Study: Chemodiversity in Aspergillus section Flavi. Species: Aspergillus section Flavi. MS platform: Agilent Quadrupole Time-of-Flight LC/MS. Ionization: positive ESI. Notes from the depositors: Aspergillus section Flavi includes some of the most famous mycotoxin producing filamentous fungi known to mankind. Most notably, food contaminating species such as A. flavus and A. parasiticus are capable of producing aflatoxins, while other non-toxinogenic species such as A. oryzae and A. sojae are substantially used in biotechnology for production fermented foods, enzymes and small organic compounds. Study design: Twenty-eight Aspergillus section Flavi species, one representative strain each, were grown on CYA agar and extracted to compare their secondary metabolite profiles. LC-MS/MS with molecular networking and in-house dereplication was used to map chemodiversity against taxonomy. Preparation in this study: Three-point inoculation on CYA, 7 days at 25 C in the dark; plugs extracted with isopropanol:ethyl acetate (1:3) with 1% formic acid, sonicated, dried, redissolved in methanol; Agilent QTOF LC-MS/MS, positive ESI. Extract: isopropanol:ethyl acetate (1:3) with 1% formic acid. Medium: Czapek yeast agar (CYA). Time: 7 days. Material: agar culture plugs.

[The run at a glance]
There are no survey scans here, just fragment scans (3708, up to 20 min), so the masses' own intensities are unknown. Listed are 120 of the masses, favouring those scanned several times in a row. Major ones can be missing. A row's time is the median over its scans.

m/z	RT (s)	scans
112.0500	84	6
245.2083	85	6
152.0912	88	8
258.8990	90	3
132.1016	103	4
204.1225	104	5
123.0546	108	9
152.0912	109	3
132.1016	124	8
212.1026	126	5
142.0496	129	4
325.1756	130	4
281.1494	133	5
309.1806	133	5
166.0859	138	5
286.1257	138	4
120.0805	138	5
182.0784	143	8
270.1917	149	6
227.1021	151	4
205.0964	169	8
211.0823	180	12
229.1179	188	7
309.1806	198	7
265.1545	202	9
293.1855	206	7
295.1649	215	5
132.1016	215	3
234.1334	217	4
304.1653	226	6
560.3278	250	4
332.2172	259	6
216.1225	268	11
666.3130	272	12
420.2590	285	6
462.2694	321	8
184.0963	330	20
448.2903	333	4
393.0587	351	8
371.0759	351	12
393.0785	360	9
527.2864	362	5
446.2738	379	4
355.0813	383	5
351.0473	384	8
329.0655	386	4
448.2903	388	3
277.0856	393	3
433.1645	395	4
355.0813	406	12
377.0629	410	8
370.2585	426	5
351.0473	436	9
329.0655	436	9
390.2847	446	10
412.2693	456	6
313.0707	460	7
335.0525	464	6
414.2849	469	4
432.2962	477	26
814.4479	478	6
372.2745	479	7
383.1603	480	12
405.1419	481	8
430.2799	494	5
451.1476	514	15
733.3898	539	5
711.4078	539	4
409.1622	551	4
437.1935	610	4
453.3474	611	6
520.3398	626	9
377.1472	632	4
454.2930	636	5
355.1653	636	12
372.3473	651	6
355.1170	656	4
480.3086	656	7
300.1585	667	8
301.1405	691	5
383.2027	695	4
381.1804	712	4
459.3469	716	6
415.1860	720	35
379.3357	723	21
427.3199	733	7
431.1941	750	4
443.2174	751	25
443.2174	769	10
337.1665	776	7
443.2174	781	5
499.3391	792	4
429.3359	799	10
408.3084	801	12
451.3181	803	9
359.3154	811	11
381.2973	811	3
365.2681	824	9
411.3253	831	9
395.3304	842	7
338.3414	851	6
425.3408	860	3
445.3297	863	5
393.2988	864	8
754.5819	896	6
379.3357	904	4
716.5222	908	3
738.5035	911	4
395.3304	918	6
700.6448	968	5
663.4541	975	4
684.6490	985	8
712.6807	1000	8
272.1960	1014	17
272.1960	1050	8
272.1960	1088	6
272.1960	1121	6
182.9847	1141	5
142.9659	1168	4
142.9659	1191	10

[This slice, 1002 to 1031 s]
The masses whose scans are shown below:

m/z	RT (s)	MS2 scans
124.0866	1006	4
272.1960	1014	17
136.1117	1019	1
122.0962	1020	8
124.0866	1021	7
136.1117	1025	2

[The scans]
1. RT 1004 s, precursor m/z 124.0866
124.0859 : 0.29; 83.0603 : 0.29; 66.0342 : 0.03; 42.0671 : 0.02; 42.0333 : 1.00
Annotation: Ion C6H10N3+, likely [M+H]+ of C6H9N3; structure open.
Possible structures for C6H9N3 [M+H]+ (probability):
2,4,6-trimethyl-1,3,5-triazine, Cc1nc(C)nc(C)n1 (31%)
other (69%)
Assigned peaks:
42.0333 C2H4N+ loss of C4H6N2
83.0603 C4H7N2+ loss of C2H3N
124.0859 C6H10N3+ (precursor)

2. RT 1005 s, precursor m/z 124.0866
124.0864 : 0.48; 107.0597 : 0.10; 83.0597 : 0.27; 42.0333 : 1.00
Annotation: Ion C6H10N3+, likely [M+H]+ of C6H9N3; structure open.
Possible structures for C6H9N3 [M+H]+ (probability):
2,4,6-trimethyl-1,3,5-triazine, Cc1nc(C)nc(C)n1 (15%)
Cyanomethine, Cc1cc(N)nc(C)n1 (9%)
2,5-dimethylpyrimidin-4-amine, Cc1ncc(C)c(N)n1 (3%)
other (73%)
Assigned peaks:
42.0333 C2H4N+ loss of C4H6N2
83.0597 C4H7N2+ loss of C2H3N
107.0597 C6H7N2+ loss of NH3
124.0864 C6H10N3+ (precursor)

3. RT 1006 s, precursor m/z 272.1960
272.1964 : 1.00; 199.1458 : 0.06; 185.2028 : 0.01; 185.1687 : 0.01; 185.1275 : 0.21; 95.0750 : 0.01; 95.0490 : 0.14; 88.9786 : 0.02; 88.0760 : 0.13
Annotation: Ion formula probably C13H26N3O3+. This scan alone may not settle the call.
Assigned peaks:
88.0760 C4H10NO+
95.0490 C6H7O+
185.1275 C9H17N2O2+ loss of C4H9NO
272.1964 C13H26N3O3+ (precursor)

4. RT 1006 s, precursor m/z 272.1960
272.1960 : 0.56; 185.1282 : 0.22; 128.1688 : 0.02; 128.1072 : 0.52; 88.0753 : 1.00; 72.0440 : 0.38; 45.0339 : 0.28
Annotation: Ion formula probably C13H26N3O3+. This scan alone may not settle the call.
Assigned peaks:
45.0339 C2H5O+
72.0440 C3H6NO+
88.0753 C4H10NO+
128.1072 C7H14NO+
185.1282 C9H17N2O2+ loss of C4H9NO
272.1960 C13H26N3O3+ (precursor)

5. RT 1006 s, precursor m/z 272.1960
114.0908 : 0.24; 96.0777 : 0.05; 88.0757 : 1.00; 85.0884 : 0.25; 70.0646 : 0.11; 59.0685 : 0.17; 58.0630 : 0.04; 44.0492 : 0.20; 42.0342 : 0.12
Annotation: Ion formula probably C13H26N3O3+. This scan alone may not settle the call.
Assigned peaks:
42.0342 C2H4N+
44.0492 C2H6N+
70.0646 C4H8N+
88.0757 C4H10NO+
114.0908 C6H12NO+

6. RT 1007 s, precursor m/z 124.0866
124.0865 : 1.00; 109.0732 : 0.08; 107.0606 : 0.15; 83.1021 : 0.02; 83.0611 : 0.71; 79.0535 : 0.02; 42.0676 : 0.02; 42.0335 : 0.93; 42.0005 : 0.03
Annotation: Ion formula C6H10N3+; adduct and structure open.
Assigned peaks:
42.0335 C2H4N+ loss of C4H6N2
83.0611 C4H7N2+ loss of C2H3N
107.0606 C6H7N2+ loss of NH3
124.0865 C6H10N3+ (precursor)

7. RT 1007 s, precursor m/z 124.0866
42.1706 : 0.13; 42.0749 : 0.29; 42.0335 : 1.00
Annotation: Ion C6H10N3+, likely [M+H]+ of C6H9N3; structure open. This scan alone may not settle the call.
Possible structures for C6H9N3 [M+H]+ (probability):
2,4,6-trimethyl-1,3,5-triazine, Cc1nc(C)nc(C)n1 (28%)
other (72%)
Assigned peaks:
42.0335 C2H4N+ loss of C4H6N2

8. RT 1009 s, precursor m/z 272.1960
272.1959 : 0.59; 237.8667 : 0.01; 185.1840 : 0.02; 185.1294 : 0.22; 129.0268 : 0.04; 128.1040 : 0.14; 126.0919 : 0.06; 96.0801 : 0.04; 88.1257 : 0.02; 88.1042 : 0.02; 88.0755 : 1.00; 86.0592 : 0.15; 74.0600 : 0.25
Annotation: Ion formula probably C13H26N3O3+. This scan alone may not settle the call.
Assigned peaks:
74.0600 C3H8NO+
86.0592 C4H8NO+
88.0755 C4H10NO+
126.0919 C7H12NO+
272.1959 C13H26N3O3+ (precursor)

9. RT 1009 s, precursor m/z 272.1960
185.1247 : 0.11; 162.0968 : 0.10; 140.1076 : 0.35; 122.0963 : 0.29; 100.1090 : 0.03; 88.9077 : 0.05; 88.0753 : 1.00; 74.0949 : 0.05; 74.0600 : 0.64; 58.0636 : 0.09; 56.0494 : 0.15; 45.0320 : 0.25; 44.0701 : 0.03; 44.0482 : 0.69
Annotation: Ion formula probably C13H26N3O3+. This scan alone may not settle the call.
Assigned peaks:
56.0494 C3H6N+
74.0600 C3H8NO+
88.0753 C4H10NO+
122.0963 C8H12N+
140.1076 C8H14NO+

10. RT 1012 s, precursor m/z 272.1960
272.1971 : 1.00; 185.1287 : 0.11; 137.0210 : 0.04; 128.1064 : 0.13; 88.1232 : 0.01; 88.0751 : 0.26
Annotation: Ion formula probably C13H26N3O3+. This scan alone may not settle the call.
Assigned peaks:
88.0751 C4H10NO+
128.1064 C7H14NO+
185.1287 C9H17N2O2+ loss of C4H9NO
272.1971 C13H26N3O3+ (precursor)

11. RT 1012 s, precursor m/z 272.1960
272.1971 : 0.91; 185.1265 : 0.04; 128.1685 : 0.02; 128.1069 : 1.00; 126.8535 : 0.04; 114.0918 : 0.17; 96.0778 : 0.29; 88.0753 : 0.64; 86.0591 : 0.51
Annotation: Ion formula probably C13H26N3O3+. This scan alone may not settle the call.
Assigned peaks:
86.0591 C4H8NO+
88.0753 C4H10NO+
114.0918 C6H12NO+
128.1069 C7H14NO+
272.1971 C13H26N3O3+ (precursor)

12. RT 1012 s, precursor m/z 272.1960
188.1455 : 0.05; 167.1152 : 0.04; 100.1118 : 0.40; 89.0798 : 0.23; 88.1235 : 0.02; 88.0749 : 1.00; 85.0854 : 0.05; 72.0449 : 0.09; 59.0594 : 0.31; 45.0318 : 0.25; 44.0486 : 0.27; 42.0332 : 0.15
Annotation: Ion formula probably C13H26N3O3+. This scan alone may not settle the call.
Assigned peaks:
42.0332 C2H4N+
44.0486 C2H6N+
59.0594 C2H7N2+
72.0449 C3H6NO+
88.0749 C4H10NO+
100.1118 C6H14N+

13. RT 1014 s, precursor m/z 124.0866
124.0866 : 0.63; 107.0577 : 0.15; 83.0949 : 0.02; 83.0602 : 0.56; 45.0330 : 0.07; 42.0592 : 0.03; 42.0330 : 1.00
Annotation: Ion formula C6H10N3+; adduct and structure open.
Assigned peaks:
42.0330 C2H4N+ loss of C4H6N2
83.0602 C4H7N2+ loss of C2H3N
124.0866 C6H10N3+ (precursor)

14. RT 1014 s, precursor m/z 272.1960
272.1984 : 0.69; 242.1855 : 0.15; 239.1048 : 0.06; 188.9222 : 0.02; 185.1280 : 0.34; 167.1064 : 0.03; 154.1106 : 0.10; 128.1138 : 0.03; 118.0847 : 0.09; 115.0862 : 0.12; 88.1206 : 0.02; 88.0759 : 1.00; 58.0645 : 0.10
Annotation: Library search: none. Tentative formulas, best first: C13H26N3O3+, score 0.65. Top candidate: [M+H]+ of C13H25N3O3. If C13H26N3O3+: fragment formulas: 242.1855 C12H24N3O2+, 185.1280 C9H17N2O2+, 115.0862 C5H11N2O+, 88.0759 C4H10NO+, 58.0645 C3H8N+. Losses from the precursor: CH2O to 242.1855.

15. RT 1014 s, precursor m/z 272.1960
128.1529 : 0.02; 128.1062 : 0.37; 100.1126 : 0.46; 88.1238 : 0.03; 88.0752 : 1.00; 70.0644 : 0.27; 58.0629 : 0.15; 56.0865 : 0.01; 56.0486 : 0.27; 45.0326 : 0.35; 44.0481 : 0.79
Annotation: Ion formula probably C13H26N3O3+. This scan alone may not settle the call.
Assigned peaks:
45.0326 C2H5O+
56.0486 C3H6N+
70.0644 C4H8N+
88.0752 C4H10NO+
100.1126 C6H14N+
128.1062 C7H14NO+

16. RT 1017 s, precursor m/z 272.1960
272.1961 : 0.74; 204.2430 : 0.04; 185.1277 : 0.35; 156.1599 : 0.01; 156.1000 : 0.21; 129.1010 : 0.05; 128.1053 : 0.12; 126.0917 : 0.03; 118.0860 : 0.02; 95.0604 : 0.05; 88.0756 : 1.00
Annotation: Ion formula probably C13H26N3O3+. This scan alone may not settle the call.
Assigned peaks:
88.0756 C4H10NO+
95.0604 C5H7N2+
129.1010 C6H13N2O+
185.1277 C9H17N2O2+ loss of C4H9NO
272.1961 C13H26N3O3+ (precursor)

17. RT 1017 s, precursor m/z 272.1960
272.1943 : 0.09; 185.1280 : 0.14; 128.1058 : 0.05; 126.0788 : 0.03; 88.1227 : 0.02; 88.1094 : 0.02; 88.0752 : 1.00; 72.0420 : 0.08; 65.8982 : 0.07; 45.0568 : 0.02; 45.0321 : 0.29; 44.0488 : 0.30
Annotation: Ion formula probably C13H26N3O3+. This scan alone may not settle the call.
Assigned peaks:
44.0488 C2H6N+
88.0752 C4H10NO+
128.1058 C7H14NO+
185.1280 C9H17N2O2+ loss of C4H9NO
272.1943 C13H26N3O3+ (precursor)

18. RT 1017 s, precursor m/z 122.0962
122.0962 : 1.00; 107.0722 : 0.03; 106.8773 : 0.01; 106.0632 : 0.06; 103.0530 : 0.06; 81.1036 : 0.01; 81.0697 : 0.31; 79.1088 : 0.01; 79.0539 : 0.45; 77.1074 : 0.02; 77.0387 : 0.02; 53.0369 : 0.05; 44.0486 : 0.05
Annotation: Ion formula C8H12N+; adduct and structure open. Class: Pyridines and derivatives.
Assigned peaks:
44.0486 C2H6N+ loss of C6H6
79.0539 C6H7+ loss of C2H5N
81.0697 C6H9+ loss of C2H3N
122.0962 C8H12N+ (precursor)

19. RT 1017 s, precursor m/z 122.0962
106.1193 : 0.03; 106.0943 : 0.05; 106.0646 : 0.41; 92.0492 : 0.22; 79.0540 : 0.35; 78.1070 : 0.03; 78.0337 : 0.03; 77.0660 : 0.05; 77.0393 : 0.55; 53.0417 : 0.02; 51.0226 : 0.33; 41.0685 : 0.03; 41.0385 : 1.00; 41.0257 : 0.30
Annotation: Ion C8H12N+, likely [M+H]+ of C8H11N; structure open. Class: Pyridines and derivatives.
Possible structures for C8H11N [M+H]+ (probability):
2,4,6-Trimethylpyridine, Cc1cc(C)nc(C)c1 (27%)
2,3,6-trimethylpyridine, Cc1ccc(C)c(C)n1 (6%)
2,3,5-Trimethylpyridine, Cc1cnc(C)c(C)c1 (4%)
other (63%)
Assigned peaks:
41.0385 C3H5+ loss of C5H7N
51.0226 C4H3+ loss of C4H9N
77.0393 C6H5+ loss of C2H7N
79.0540 C6H7+ loss of C2H5N
92.0492 C6H6N+ loss of C2H6
106.0646 C7H8N+ loss of CH4

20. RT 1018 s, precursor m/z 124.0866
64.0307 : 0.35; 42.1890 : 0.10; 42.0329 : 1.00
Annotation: Ion C6H10N3+, likely [M+H]+ of C6H9N3; structure open. This scan alone may not settle the call.
Assigned peaks:
42.0329 C2H4N+ loss of C4H6N2
64.0307 C5H4+•

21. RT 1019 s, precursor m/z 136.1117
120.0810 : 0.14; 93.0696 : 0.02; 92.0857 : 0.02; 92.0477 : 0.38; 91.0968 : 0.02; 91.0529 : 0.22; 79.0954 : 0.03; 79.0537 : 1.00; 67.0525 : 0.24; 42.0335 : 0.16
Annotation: Ion formula C9H14N+; adduct and structure open.
Assigned peaks:
42.0335 C2H4N+ loss of C7H10
79.0537 C6H7+ loss of C3H7N
120.0810 C8H10N+ loss of CH4

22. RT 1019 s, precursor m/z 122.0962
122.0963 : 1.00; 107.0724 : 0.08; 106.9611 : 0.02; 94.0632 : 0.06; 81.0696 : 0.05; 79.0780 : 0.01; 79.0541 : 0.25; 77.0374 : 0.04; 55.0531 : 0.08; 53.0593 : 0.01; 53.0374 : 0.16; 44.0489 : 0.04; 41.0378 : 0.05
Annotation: Ion formula C8H12N+; adduct and structure open. Class: Pyridines and derivatives.
Assigned peaks:
41.0378 C3H5+ loss of C5H7N
44.0489 C2H6N+ loss of C6H6
53.0374 C4H5+ loss of C4H7N
55.0531 C4H7+ loss of C4H5N
77.0374 C6H5+ loss of C2H7N
79.0541 C6H7+ loss of C2H5N
81.0696 C6H9+ loss of C2H3N
107.0724 C7H9N+•
122.0963 C8H12N+ (precursor)

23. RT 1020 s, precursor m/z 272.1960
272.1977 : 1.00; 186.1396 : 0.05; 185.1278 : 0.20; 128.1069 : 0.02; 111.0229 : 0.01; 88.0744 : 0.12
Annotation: Ion formula probably C13H26N3O3+. This scan alone may not settle the call.
Assigned peaks:
128.1069 C7H14NO+
185.1278 C9H17N2O2+ loss of C4H9NO
272.1977 C13H26N3O3+ (precursor)

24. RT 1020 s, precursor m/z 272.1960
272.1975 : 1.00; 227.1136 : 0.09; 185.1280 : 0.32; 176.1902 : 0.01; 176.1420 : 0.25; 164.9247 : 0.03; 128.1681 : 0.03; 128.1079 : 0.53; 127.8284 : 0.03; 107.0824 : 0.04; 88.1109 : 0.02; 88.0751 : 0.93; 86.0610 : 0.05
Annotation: Ion C13H26N3O3+, likely [M+H]+ of C13H25N3O3; structure open. This scan alone may not settle the call.
Assigned peaks:
88.0751 C4H10NO+
176.1420 C12H18N+
185.1280 C9H17N2O2+ loss of C4H9NO
272.1975 C13H26N3O3+ (precursor)

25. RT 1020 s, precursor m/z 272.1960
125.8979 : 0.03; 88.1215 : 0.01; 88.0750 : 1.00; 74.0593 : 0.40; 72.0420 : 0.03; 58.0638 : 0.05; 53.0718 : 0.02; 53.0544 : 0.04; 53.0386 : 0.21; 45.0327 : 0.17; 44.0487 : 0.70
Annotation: Ion formula probably C13H26N3O3+. This scan alone may not settle the call.
Assigned peaks:
44.0487 C2H6N+
45.0327 C2H5O+
53.0386 C4H5+
74.0593 C3H8NO+
88.0750 C4H10NO+

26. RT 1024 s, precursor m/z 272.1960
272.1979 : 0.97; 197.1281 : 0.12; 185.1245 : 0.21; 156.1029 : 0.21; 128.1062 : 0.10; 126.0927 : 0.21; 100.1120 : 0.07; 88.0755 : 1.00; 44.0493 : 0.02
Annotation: Ion C13H26N3O3+, likely [M+H]+ of C13H25N3O3; structure open. This scan alone may not settle the call.
Assigned peaks:
88.0755 C4H10NO+
100.1120 C6H14N+
128.1062 C7H14NO+
197.1281 C10H17N2O2+ loss of C3H9NO
272.1979 C13H26N3O3+ (precursor)

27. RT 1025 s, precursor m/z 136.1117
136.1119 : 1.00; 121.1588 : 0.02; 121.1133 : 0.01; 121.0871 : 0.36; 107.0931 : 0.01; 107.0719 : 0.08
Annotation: Ion formula C9H14N+; adduct and structure open.

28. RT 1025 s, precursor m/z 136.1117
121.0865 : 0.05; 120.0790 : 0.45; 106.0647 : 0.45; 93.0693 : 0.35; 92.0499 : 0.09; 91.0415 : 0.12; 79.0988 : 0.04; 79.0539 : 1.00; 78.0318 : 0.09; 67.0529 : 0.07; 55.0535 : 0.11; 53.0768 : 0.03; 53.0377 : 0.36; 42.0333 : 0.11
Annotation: Ion formula C9H14N+; adduct and structure open. This scan alone may not settle the call.
Assigned peaks:
42.0333 C2H4N+ loss of C7H10
53.0377 C4H5+ loss of C5H9N
55.0535 C4H7+ loss of C5H7N
79.0539 C6H7+ loss of C3H7N
92.0499 C6H6N+ loss of C3H8
93.0693 C7H9+ loss of C2H5N
106.0647 C7H8N+ loss of C2H6

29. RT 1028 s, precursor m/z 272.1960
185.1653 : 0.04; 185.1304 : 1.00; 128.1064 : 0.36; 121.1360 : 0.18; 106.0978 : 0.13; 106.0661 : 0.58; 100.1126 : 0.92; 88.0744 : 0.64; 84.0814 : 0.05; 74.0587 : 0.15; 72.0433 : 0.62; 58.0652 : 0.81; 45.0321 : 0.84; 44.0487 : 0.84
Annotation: Ion C13H26N3O3+, likely [M+H]+ of C13H25N3O3; structure open. This scan alone may not settle the call.
Assigned peaks:
44.0487 C2H6N+
58.0652 C3H8N+
72.0433 C3H6NO+
84.0814 C5H10N+
100.1126 C6H14N+
106.0978 C3H12N3O+
128.1064 C7H14NO+

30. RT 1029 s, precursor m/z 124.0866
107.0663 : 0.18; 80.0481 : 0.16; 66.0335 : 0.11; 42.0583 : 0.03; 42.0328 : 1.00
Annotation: Ion C6H10N3+, likely [M+H]+ of C6H9N3; structure open.
Possible structures for C6H9N3 [M+H]+ (probability):
3,6-dimethylpyrazin-2-amine, Cc1cnc(C)c(N)n1 (14%)
other (86%)
Assigned peaks:
42.0328 C2H4N+ loss of C4H6N2
66.0335 C4H4N+ loss of C2H6N2

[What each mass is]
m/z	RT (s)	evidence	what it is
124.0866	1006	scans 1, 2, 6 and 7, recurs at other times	probably C6H9N3 [M+H]+ (perhaps background, or a peak's tail)
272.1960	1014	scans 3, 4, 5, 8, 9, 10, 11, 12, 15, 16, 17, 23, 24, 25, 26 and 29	probably C13H25N3O3 [M+H]+
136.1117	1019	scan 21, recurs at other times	C9H14N+ (perhaps background, or a peak's tail)
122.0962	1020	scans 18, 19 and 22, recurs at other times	probably C8H11N [M+H]+ (perhaps background, or a peak's tail)
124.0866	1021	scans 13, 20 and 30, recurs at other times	probably C6H9N3 [M+H]+ (perhaps background, or a peak's tail)
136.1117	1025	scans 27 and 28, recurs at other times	probably C9H14N+ (perhaps background, or a peak's tail)